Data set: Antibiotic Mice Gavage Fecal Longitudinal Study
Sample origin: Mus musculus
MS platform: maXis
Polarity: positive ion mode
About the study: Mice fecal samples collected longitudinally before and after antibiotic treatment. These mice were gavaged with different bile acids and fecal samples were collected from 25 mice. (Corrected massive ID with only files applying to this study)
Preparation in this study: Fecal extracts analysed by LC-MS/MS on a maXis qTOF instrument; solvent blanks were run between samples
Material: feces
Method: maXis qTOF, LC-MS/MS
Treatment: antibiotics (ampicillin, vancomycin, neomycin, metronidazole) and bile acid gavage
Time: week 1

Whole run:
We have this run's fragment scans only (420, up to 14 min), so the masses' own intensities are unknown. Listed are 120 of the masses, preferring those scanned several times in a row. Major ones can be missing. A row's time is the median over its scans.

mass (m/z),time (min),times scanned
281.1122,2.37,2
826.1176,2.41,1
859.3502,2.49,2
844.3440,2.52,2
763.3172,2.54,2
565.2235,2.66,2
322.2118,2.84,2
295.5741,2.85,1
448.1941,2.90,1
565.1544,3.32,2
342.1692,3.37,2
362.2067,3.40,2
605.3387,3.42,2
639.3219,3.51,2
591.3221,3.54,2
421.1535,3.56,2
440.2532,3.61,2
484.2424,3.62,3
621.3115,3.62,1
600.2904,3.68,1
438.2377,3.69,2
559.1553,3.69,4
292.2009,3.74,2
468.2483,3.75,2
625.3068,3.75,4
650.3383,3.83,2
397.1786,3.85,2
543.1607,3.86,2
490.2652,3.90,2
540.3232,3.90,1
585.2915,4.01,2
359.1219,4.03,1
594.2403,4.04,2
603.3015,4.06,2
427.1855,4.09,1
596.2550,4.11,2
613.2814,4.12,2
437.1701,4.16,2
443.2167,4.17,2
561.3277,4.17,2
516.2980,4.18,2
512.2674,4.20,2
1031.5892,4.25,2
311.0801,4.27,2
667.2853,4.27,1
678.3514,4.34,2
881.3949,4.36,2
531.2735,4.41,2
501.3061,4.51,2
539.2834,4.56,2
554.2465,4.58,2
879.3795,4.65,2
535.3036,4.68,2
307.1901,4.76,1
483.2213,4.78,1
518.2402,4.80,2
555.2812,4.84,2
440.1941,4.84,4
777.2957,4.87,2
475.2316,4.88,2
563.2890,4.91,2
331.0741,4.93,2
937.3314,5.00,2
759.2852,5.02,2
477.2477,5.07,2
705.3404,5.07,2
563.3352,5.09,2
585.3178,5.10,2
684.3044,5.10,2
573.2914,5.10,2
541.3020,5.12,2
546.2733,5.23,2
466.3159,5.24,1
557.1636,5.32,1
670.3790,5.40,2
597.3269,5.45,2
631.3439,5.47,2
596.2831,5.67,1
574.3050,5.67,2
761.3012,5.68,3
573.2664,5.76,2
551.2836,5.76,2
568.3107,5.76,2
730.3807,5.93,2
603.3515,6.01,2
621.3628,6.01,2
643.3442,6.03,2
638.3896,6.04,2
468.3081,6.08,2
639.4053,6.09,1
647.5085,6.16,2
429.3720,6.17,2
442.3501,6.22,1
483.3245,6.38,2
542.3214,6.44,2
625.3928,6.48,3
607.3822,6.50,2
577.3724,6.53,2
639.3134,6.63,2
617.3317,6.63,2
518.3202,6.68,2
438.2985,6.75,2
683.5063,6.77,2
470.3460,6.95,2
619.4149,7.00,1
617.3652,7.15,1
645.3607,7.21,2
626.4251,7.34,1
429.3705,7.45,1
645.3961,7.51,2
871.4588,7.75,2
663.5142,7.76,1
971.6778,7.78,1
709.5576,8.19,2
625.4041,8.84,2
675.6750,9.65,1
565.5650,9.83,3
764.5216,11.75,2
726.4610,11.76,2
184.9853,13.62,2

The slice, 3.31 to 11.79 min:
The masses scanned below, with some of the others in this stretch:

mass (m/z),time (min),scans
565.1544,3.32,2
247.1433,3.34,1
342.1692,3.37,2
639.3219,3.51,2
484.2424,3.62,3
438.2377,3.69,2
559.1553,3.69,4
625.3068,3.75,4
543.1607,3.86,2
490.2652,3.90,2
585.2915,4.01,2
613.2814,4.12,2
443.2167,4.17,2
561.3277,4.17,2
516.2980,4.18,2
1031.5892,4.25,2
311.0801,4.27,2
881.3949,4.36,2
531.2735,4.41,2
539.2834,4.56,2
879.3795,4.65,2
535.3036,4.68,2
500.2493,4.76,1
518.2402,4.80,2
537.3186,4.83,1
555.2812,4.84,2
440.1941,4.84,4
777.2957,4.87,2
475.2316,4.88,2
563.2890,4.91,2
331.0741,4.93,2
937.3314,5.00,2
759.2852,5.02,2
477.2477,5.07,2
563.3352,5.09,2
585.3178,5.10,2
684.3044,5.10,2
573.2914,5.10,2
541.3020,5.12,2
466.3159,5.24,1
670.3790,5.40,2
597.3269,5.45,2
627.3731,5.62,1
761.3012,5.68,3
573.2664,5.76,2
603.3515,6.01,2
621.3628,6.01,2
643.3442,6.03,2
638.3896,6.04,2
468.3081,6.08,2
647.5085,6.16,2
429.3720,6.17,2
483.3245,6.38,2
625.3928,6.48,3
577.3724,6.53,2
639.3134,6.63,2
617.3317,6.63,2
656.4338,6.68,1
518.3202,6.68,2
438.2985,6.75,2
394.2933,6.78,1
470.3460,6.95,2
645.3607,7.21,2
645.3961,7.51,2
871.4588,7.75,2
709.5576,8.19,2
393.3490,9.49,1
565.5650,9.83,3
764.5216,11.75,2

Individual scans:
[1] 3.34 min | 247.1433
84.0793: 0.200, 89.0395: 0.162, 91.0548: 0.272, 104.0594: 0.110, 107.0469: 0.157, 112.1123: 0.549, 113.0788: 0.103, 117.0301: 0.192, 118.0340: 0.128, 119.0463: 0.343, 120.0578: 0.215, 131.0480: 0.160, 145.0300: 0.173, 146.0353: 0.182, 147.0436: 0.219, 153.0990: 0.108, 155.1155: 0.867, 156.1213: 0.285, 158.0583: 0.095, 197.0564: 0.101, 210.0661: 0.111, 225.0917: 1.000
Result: Small ions: 112.1123 C7H14N+, 91.0548 C7H7+.

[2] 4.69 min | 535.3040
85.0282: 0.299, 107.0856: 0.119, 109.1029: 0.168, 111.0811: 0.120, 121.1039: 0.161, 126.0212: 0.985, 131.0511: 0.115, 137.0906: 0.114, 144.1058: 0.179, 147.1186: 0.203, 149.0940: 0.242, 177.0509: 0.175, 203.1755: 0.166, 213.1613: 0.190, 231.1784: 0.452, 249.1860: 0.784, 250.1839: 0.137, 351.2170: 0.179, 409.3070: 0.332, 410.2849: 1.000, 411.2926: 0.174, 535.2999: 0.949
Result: C25H47N2O8S+; most likely C25H46N2O8S as [M+H]+. No structure assigned. (p = 0.78).
Assigned peaks:
535.2999: C25H47N2O8S+ (precursor)
351.2170: C20H31O5+
250.1839: C12H28NO2S+
249.1860: C16H25O2+
231.1784: C13H27OS+
203.1755: C10H23N2O2+
177.0509: C5H9N2O5+
126.0212: C2H8NO3S+
111.0811: C7H11O+
107.0856: C8H11+
85.0282: C4H5O2+
Candidates for C25H46N2O8S [M+H]+, with the chance of each:
C[N+](C)(C)CC(CC(=O)[O-])OC(=O)CCCCCCCC=CCCCCCC(=O)NCCS(=O)(=O)O (in silico), p=22%
not listed, p=78%

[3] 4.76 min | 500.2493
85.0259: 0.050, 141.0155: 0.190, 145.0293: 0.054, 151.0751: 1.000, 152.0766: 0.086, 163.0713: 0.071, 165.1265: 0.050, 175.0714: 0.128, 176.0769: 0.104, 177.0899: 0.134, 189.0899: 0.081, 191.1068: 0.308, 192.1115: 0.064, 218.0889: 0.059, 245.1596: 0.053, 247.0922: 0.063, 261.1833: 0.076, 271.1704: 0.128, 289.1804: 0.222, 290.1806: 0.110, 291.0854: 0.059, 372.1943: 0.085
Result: C24H38NO10+; most likely C24H34O10 as [M+NH4]+. No structure assigned. (p = 0.92).
Assigned peaks:
289.1804: C18H25O3+
271.1704: C18H23O2+
261.1833: C17H25O2+
191.1068: C12H15O2+
189.0899: C12H13O2+
177.0899: C11H13O2+
165.1265: C11H17O+
151.0751: C9H11O2+

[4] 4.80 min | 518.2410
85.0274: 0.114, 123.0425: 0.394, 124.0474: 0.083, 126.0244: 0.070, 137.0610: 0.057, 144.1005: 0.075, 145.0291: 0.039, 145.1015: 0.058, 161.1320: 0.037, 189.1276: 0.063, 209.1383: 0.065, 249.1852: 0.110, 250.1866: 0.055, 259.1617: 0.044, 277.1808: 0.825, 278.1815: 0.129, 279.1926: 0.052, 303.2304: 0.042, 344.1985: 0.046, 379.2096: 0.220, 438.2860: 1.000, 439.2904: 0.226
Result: C24H40NO9S+; most likely C24H39NO9S as [M+H]+. No structure assigned. (p = 0.78).
Assigned peaks:
438.2860: C24H40NO6+ (SO3 lost)
379.2096: C21H31O6+
303.2304: C20H31O2+
277.1808: C17H25O3+
249.1852: C16H25O2+
209.1383: C9H21O5+
189.1276: C13H17O+
145.1015: C11H13+
85.0274: C4H5O2+
Candidates for C24H39NO9S [M+H]+, with the chance of each:
C[N+](C)(C)CC(CC(=O)[O-])OC(=O)CCCCCCCCCCc1cc(O)cc(OS(=O)(=O)O)c1 (in silico), p=22%
not listed, p=78%

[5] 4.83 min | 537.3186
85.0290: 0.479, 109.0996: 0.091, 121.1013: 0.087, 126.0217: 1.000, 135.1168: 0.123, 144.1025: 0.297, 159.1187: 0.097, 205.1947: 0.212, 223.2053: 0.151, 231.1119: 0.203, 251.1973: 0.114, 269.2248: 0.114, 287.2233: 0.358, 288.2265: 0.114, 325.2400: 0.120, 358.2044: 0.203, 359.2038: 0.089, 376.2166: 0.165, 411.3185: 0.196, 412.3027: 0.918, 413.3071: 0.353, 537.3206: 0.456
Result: C25H49N2O8S+; most likely C25H48N2O8S as [M+H]+. No structure assigned. (p = 0.91). Likely class: Fatty Acyls.
Assigned peaks:
537.3206: C25H49N2O8S+ (precursor)
412.3027: C23H42NO5+
411.3185: C23H43N2O4+
376.2166: C18H34NO5S+
358.2044: C18H32NO4S+
325.2400: C22H31NO+•
287.2233: C19H29NO+•
269.2248: C20H29+
251.1973: C11H27N2O4+
231.1119: C13H15N2O2+
223.2053: C15H27O+
205.1947: C15H25+
144.1025: C7H14NO2+
135.1168: C10H15+
126.0217: C2H8NO3S+
121.1013: C9H13+
85.0290: C4H5O2+
Candidates for C25H48N2O8S [M+H]+, with the chance of each:
C[N+](C)(C)CC(CC(=O)[O-])OC(=O)CCCCCCCCCCCCCCC(=O)NCCS(=O)(=O)O (in silico), p=22%
not listed, p=78%

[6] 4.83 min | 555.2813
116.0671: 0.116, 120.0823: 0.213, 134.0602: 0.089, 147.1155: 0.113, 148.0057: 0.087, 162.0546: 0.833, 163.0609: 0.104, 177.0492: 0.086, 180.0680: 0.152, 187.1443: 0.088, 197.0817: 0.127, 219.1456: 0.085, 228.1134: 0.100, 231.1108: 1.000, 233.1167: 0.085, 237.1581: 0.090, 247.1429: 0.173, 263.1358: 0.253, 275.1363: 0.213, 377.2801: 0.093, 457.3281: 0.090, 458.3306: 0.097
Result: C29H39N4O7+; most likely C29H38N4O7 as [M+H]+. No structure assigned. A better scan would help confirm this. (p = 0.80).
Assigned peaks:
247.1429: C14H19N2O2+
237.1581: C13H21N2O2+
228.1134: C13H14N3O+
219.1456: C8H19N4O3+
187.1443: C9H19N2O2+
180.0680: C12H8N2+•
177.0492: C5H9N2O5+
163.0609: C7H7N4O+
162.0546: C9H8NO2+
134.0602: C8H8NO+
Candidates for C29H38N4O7 [M+H]+, with the chance of each:
CC(C)CC(N)C(=O)NC(C(=O)NC(Cc1ccccc1)C(=O)N1CCCC1C(=O)O)C(O)c1ccc(O)cc1 (in silico), p=10%
not listed, p=90%

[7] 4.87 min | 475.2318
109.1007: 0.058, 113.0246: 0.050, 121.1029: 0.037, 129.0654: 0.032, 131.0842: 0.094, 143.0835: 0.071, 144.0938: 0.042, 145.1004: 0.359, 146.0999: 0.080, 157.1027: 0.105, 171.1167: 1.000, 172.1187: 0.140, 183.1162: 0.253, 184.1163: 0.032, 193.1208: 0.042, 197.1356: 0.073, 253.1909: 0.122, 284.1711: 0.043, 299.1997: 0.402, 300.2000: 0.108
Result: Losses from the precursor: C6H8O6 to 299.1997. Small ions: 171.1167 C13H15+, 145.1004 C11H13+, 109.1007 C8H13+.

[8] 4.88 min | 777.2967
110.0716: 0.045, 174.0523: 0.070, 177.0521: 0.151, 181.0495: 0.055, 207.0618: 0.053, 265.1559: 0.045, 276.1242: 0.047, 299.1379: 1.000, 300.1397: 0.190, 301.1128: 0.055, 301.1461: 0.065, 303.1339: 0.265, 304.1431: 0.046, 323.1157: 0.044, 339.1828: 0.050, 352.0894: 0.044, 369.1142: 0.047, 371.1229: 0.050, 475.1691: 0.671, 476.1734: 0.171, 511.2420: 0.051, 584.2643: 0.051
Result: Ion formula probably C39H45N4O13+. (p = 0.73).
Assigned peaks:
584.2643: C35H38NO7+
371.1229: C19H19N2O6+
323.1157: C22H15N2O+
304.1431: C19H18N3O+
303.1339: C16H19N2O4+
299.1379: C17H19N2O3+
276.1242: C15H18NO4+
265.1559: C14H21N2O3+
207.0618: C6H11N2O6+
177.0521: C8H7N3O2+•
110.0716: C5H8N3+

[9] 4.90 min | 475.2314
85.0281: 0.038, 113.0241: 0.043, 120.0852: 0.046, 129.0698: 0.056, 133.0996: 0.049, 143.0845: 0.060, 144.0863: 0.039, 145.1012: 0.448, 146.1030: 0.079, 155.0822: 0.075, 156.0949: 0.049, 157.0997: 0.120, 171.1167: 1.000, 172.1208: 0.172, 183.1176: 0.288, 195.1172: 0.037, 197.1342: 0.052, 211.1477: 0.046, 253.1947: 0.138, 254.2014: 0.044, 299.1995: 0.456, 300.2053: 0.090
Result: C26H35O8+; most likely C26H34O8 as [M+H]+. No structure assigned. (p = 0.90).
Assigned peaks:
299.1995: C20H27O2+
253.1947: C19H25+
211.1477: C16H19+
183.1176: C14H15+
171.1167: C13H15+
145.1012: C11H13+
143.0845: C11H11+
129.0698: C10H9+
113.0241: C5H5O3+

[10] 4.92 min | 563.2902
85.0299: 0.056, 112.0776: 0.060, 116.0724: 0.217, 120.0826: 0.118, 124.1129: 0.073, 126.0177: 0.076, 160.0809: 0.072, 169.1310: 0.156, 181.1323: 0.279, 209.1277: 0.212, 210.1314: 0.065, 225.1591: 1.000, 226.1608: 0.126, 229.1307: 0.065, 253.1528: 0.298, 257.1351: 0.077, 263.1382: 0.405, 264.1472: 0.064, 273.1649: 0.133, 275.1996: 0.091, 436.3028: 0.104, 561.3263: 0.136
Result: Ion formula probably C28H43N4O6S+. (p = 0.53).
Assigned peaks:
436.3028: C25H42NO5+
275.1996: C18H27O2+
273.1649: C21H21+
263.1382: C14H19N2O3+
257.1351: C17H21S+
253.1528: C13H21N2O3+
225.1591: C12H21N2O2+
209.1277: C11H17N2O2+
181.1323: C10H17N2O+
126.0177: C5H4NO3+
124.1129: C8H14N+

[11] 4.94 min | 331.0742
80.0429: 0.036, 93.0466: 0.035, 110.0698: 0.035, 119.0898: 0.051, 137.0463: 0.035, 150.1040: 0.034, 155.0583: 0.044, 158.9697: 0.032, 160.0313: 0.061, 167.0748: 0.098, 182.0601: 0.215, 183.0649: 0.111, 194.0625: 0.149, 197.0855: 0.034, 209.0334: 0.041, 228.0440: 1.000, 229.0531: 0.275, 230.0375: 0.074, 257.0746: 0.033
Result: Ion formula probably C16H15N2O4S+. (p = 0.64).
Assigned peaks:
194.0625: C10H12NOS+
183.0649: C9H11O4+
182.0601: C12H8NO+

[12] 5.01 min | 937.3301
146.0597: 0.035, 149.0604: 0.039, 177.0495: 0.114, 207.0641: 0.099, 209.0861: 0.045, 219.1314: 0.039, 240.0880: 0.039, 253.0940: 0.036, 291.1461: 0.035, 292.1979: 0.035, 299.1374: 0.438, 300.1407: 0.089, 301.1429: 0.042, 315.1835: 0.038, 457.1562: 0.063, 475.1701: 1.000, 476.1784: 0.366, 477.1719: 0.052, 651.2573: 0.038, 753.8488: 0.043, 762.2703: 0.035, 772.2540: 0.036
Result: [M+H]+ of C45H52N4O18; a weak lead is Bilirubin diglucuronide, C=CC1=C(C)C(=Cc2[nH]c(Cc3[nH]c(C=C4NC(=O)C(C)=C4C=C)c(C)c3CCC(=O)OC3OC(C(=O)O)C(O)C(O)C3O)c(CCC(=O)OC3OC(C(=O)O)C(O)C(O)C3O)c2C)NC1=O or something close to it. (p = 0.52).
Assigned peaks:
299.1374: C17H19N2O3+
207.0641: C11H11O4+
177.0495: C5H9N2O5+
Candidates for C45H52N4O18 [M+H]+, with the chance of each:
Bilirubin diglucuronide, C=CC1=C(C)C(=Cc2[nH]c(Cc3[nH]c(C=C4NC(=O)C(C)=C4C=C)c(C)c3CCC(=O)OC3OC(C(=O)O)C(O)C(O)C3O)c(CCC(=O)OC3OC(C(=O)O)C(O)C(O)C3O)c2C)NC1=O, p=30%
C=CC1=C(C)C(OC(=O)C2OC(O)C(O)C(O)C2O)=NC1=Cc1[nH]c(Cc2[nH]c(C=C3N=C(OC(=O)C4OC(O)C(O)C(O)C4O)C(C=C)=C3C)c(C)c2CCC(=O)O)c(CCC(=O)O)c1C, p=4%
not listed, p=66%

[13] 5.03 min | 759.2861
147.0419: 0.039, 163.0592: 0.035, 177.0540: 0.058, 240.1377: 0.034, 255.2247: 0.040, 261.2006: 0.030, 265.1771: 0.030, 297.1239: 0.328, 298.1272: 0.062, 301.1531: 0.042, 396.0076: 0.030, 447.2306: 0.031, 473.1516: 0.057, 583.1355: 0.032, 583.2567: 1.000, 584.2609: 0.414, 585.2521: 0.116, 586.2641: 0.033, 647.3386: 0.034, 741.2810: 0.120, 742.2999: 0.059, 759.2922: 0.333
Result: C39H43N4O12+; most likely C39H42N4O12 as [M+H]+. No structure assigned. (p = 0.91). Likely class: Tetrapyrroles and derivatives.
Assigned peaks:
759.2922: C39H43N4O12+ (precursor)
301.1531: C17H21N2O3+
297.1239: C17H17N2O3+
177.0540: C10H9O3+

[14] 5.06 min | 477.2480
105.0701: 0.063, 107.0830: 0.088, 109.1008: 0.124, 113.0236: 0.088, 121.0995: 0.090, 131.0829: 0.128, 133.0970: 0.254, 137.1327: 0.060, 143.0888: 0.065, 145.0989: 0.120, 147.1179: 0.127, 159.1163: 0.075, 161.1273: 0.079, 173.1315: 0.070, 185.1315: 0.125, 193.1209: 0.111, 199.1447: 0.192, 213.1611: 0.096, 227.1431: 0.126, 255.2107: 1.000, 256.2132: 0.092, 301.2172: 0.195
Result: Losses from the precursor: C6H8O6 to 301.2172. Small ions: 159.1163 C12H15+, 137.1327 C10H17+, 133.0970 C5H13N2O2+, 113.0236 C5H5O3+, 109.1008 C8H13+, 105.0701 C8H9+.

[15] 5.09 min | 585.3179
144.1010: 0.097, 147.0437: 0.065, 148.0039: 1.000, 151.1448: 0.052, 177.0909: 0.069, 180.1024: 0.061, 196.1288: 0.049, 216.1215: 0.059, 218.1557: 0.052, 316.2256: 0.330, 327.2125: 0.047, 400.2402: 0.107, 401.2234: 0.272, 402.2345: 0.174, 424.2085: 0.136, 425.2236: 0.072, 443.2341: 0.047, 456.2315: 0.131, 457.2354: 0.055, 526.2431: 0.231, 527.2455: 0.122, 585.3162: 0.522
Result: Ion formula probably C27H50N2NaO8S+. Another ion of the same compound would help confirm this. (p = 0.70).
Assigned peaks:
585.3162: C27H50N2NaO8S+ (precursor)
526.2431: C24H41NNaO8S+ (C3H9N lost)
425.2236: C19H34N2NaO7+
424.2085: C20H33NaO8+•
401.2234: C17H34N2NaO7+
218.1557: C11H24NOS+
180.1024: C10H14NO2+
177.0909: C11H13O2+
148.0039: C2H7NNaO3S+
147.0437: C9H7O2+
144.1010: C7H14NO2+

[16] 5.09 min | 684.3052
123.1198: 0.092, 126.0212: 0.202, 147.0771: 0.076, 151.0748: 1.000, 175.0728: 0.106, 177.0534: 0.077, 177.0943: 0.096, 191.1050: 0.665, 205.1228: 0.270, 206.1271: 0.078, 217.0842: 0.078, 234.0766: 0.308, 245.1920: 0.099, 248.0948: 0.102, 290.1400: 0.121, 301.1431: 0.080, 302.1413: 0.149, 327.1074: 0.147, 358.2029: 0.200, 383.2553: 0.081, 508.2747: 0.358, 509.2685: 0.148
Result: Ion formula probably C33H50NO12S+. (p = 0.68).
Assigned peaks:
509.2685: C31H41O4S+
383.2553: C25H35O3+
327.1074: C15H19O8+
302.1413: C14H24NO4S+
301.1431: C18H21O4+
248.0948: C10H18NO4S+
245.1920: C14H29OS+
234.0766: C12H12NO4+
205.1228: C13H17O2+
177.0943: C8H17O2S+
177.0534: C10H9O3+
151.0748: C9H11O2+
126.0212: C2H8NO3S+
Candidates for C33H49NO12S [M+H]+, with the chance of each:
CC(=CCCC1(C)CCc2cc(OC3OC(C(=O)O)C(O)C(O)C3O)c(C)c(C)c2O1)CCC=C(C)CCC(=O)NCCS(=O)(=O)O (in silico), p=12%
not listed, p=88%

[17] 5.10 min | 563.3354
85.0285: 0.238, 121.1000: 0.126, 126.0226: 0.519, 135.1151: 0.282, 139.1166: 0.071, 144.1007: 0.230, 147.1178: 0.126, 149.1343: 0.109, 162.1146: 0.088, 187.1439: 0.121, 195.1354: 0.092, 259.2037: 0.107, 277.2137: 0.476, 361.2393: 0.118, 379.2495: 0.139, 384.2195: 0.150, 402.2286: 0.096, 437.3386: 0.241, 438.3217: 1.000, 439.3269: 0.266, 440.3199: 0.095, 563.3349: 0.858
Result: Ion formula probably C27H51N2O8S+. (p = 0.72).
Assigned peaks:
563.3349: C27H51N2O8S+ (precursor)
402.2286: C20H36NO5S+
384.2195: C20H34NO4S+
361.2393: C19H37O4S+
259.2037: C18H27O+
187.1439: C9H19N2O2+
144.1007: C7H14NO2+
126.0226: C2H8NO3S+
121.1000: C9H13+
85.0285: C4H5O2+
Candidates for C27H50N2O8S [M+H]+, with the chance of each:
C[N+](C)(C)CC(CC(=O)[O-])OC(=O)CCCCCCCC=CCCCCCCCC(=O)NCCS(=O)(=O)O (in silico), p=18%
not listed, p=82%

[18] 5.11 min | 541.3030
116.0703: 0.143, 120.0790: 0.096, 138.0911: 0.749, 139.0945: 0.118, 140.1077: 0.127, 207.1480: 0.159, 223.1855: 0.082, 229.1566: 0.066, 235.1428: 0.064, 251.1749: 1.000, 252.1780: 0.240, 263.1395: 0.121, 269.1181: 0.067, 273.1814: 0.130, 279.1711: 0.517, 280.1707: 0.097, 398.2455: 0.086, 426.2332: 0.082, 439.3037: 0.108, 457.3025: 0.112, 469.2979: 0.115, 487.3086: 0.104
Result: Ion formula probably C29H41N4O6+. (p = 0.74).
Assigned peaks:
457.3025: C27H41N2O4+ (C2N2O2 lost)
280.1707: C19H22NO+
279.1711: C15H23N2O3+
273.1814: C13H25N2O4+
269.1181: C17H17O3+
263.1395: C14H19N2O3+
251.1749: C14H23N2O2+
235.1428: C13H19N2O2+
207.1480: C12H19N2O+
140.1077: C8H14NO+
138.0911: C8H12NO+
116.0703: C5H10NO2+

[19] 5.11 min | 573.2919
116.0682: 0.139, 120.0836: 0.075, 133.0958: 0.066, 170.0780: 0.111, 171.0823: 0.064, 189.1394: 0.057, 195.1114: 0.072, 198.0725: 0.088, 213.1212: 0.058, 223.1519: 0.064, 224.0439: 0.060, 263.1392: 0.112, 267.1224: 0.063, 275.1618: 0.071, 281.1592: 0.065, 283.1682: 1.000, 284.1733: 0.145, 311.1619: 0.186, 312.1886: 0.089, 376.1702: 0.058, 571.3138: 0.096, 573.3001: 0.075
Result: Ion formula probably C29H41N4O8+. A better scan would help confirm this. (p = 0.77).
Assigned peaks:
376.1702: C15H26N3O8+
283.1682: C19H23O2+
263.1392: C14H19N2O3+
198.0725: C4H12N3O6+
195.1114: C10H15N2O2+
189.1394: C12H17N2+
170.0780: C3H12N3O5+

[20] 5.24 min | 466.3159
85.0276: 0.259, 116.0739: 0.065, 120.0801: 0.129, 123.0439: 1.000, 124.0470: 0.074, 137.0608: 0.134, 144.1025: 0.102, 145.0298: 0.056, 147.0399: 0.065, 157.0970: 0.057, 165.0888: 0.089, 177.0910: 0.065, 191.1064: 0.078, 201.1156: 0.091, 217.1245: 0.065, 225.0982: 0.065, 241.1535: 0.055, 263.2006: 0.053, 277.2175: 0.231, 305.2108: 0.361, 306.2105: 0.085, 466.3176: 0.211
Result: Composition C26H44NO6+; not identified further. (p = 0.90).
Assigned peaks:
466.3176: C26H44NO6+ (precursor)
305.2108: C19H29O3+
277.2175: C18H29O2+
263.2006: C17H27O2+
191.1064: C12H15O2+
177.0910: C11H13O2+
144.1025: C7H14NO2+
123.0439: C7H7O2+
120.0801: C8H10N+
85.0276: C4H5O2+

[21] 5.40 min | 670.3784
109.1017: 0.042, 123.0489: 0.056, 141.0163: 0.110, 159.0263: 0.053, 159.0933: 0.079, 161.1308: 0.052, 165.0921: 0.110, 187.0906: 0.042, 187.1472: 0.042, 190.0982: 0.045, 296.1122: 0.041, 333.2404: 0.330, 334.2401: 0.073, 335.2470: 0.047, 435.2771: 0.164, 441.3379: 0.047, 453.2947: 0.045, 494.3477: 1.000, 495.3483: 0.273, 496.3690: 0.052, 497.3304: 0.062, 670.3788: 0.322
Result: C34H56NO12+; most likely C34H55NO12 as [M+H]+. No structure assigned. A better scan would help confirm this. (p = 0.84).
Assigned peaks:
670.3788: C34H56NO12+ (precursor)
497.3304: C24H49O10+
494.3477: C28H48NO6+
333.2404: C21H33O3+
296.1122: C14H18NO6+
187.1472: C14H19+
109.1017: C8H13+
Candidates for C34H55NO12 [M+H]+, with the chance of each:
C[N+](C)(C)CC(CC(=O)[O-])OC(=O)CCCCCCCCCCCCCCc1cc(O)cc(OC2OC(C(=O)O)C(O)C(O)C2O)c1 (in silico), p=18%
not listed, p=82%

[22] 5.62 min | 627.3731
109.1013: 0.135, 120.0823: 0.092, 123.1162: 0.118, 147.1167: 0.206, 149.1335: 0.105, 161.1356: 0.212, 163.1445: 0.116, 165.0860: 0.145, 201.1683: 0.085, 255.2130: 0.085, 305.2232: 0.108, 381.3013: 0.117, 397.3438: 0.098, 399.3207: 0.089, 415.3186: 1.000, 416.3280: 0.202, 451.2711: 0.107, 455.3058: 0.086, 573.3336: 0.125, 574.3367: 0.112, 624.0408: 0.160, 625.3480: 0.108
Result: Composition C33H55O11+; not identified further. (p = 0.92).
Assigned peaks:
574.3367: C29H50O11+•
451.2711: C25H39O7+
416.3280: C27H44O3+•
415.3186: C27H43O3+
397.3438: C28H45O+
381.3013: C23H41O4+
147.1167: C11H15+
123.1162: C9H15+
109.1013: C8H13+

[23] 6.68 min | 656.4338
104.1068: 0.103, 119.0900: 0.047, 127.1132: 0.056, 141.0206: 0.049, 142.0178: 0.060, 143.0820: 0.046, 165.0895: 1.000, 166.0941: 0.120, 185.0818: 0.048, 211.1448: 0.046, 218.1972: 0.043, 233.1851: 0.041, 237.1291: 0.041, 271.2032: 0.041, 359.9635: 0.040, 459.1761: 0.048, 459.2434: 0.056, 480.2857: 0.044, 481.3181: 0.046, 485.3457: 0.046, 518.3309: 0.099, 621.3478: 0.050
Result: Ion formula probably C35H62NO10+. Another ion of the same compound would help confirm this.

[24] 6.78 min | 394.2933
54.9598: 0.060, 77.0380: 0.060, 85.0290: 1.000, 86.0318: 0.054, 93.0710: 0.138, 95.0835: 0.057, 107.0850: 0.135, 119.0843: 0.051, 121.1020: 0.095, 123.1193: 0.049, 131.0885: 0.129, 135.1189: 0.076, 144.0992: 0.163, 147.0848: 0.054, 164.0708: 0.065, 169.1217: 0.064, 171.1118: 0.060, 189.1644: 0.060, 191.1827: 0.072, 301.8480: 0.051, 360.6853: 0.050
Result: Ion formula probably C23H40NO4+. A better scan would help confirm this. (p = 0.72).
Assigned peaks:
189.1644: C14H21+
169.1217: C10H17O2+
164.0708: C9H10NO2+
121.1020: C9H13+
107.0850: C8H11+
85.0290: C4H5O2+
77.0380: C6H5+

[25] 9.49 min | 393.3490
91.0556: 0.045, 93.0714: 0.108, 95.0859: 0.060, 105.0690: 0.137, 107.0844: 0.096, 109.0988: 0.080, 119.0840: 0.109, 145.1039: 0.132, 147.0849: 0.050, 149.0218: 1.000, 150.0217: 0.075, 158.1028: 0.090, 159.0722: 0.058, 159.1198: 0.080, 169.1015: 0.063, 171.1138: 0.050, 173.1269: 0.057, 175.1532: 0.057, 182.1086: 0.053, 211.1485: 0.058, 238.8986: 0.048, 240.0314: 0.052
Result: Small ions: 169.1015 C13H13+, 105.0690 C8H9+, 95.0859 C7H11+.

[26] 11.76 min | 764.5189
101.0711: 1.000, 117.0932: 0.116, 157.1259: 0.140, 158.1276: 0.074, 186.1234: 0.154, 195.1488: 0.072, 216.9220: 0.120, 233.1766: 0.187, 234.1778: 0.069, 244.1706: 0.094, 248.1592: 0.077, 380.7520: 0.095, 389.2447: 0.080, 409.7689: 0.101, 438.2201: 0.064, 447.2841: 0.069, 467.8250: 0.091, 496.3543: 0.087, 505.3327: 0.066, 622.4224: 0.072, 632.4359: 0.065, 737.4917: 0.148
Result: Small ions: 158.1276 C7H16N3O+, 101.0711 C4H9N2O+.

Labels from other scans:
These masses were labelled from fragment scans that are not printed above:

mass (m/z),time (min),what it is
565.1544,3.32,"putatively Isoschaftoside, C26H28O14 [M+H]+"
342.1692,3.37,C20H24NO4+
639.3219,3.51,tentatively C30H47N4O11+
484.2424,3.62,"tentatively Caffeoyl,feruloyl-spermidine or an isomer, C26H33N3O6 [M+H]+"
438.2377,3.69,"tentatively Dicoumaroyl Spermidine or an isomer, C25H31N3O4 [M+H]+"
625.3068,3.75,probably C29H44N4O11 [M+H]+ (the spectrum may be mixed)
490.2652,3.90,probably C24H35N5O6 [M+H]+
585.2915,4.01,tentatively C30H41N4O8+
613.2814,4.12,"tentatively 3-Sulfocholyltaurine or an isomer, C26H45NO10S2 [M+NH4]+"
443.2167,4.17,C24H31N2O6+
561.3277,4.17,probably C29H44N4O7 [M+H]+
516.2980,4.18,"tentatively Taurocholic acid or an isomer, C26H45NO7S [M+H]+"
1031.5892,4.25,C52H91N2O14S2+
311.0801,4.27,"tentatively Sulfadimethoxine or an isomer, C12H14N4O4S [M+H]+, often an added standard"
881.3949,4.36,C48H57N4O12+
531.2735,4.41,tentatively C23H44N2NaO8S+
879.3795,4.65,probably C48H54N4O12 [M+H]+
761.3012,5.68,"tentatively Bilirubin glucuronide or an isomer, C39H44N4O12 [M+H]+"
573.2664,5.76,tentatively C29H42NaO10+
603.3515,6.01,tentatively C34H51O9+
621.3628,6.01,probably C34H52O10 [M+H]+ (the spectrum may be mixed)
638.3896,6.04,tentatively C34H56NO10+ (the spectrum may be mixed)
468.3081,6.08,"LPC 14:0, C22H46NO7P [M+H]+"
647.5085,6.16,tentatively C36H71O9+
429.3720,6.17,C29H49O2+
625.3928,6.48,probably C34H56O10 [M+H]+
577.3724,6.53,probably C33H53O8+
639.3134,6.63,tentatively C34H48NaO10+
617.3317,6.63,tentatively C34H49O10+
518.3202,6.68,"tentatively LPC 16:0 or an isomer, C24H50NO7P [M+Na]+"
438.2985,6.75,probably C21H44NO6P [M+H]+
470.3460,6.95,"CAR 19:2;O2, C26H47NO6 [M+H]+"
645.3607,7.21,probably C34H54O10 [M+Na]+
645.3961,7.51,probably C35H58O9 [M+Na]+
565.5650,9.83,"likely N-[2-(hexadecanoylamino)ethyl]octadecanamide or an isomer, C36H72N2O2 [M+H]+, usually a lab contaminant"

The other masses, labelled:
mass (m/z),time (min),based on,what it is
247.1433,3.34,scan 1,unassigned
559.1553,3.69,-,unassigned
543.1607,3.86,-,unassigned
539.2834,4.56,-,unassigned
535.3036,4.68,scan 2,probably C25H46N2O8S [M+H]+
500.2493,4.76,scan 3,probably C24H34O10 [M+NH4]+
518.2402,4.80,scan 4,probably C24H39NO9S [M+H]+
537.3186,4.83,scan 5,probably C25H48N2O8S [M+H]+
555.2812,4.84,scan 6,probably C29H38N4O7 [M+H]+
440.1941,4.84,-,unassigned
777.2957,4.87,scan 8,tentatively C39H45N4O13+
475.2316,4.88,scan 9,probably C26H34O8 [M+H]+
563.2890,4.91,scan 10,tentatively C28H43N4O6S+
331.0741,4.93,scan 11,tentatively C16H15N2O4S+
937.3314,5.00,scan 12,"tentatively Bilirubin diglucuronide or an isomer, C45H52N4O18 [M+H]+"
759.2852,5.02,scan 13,probably C39H42N4O12 [M+H]+
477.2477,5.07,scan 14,unassigned
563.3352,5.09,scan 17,tentatively C27H51N2O8S+
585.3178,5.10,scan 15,tentatively C27H50N2NaO8S+
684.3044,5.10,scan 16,tentatively C33H50NO12S+
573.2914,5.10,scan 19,tentatively C29H41N4O8+
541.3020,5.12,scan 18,tentatively C29H41N4O6+
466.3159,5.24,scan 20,C26H44NO6+
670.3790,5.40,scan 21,probably C34H55NO12 [M+H]+
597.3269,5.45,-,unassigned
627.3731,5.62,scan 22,C33H55O11+
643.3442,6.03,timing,probably [M+Na]+ of the molecule that gives 621.3628 (C34H52O10)
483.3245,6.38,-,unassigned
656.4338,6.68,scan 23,tentatively C35H62NO10+
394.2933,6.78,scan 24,tentatively C23H40NO4+
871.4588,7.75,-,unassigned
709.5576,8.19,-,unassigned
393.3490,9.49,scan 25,unassigned
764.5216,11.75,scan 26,unassigned

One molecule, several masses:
- At 6.01 min, 2 masses probably come from one molecule, C34H52O10: 621.3628 [M+H]+ and 643.3442 [M+Na]+.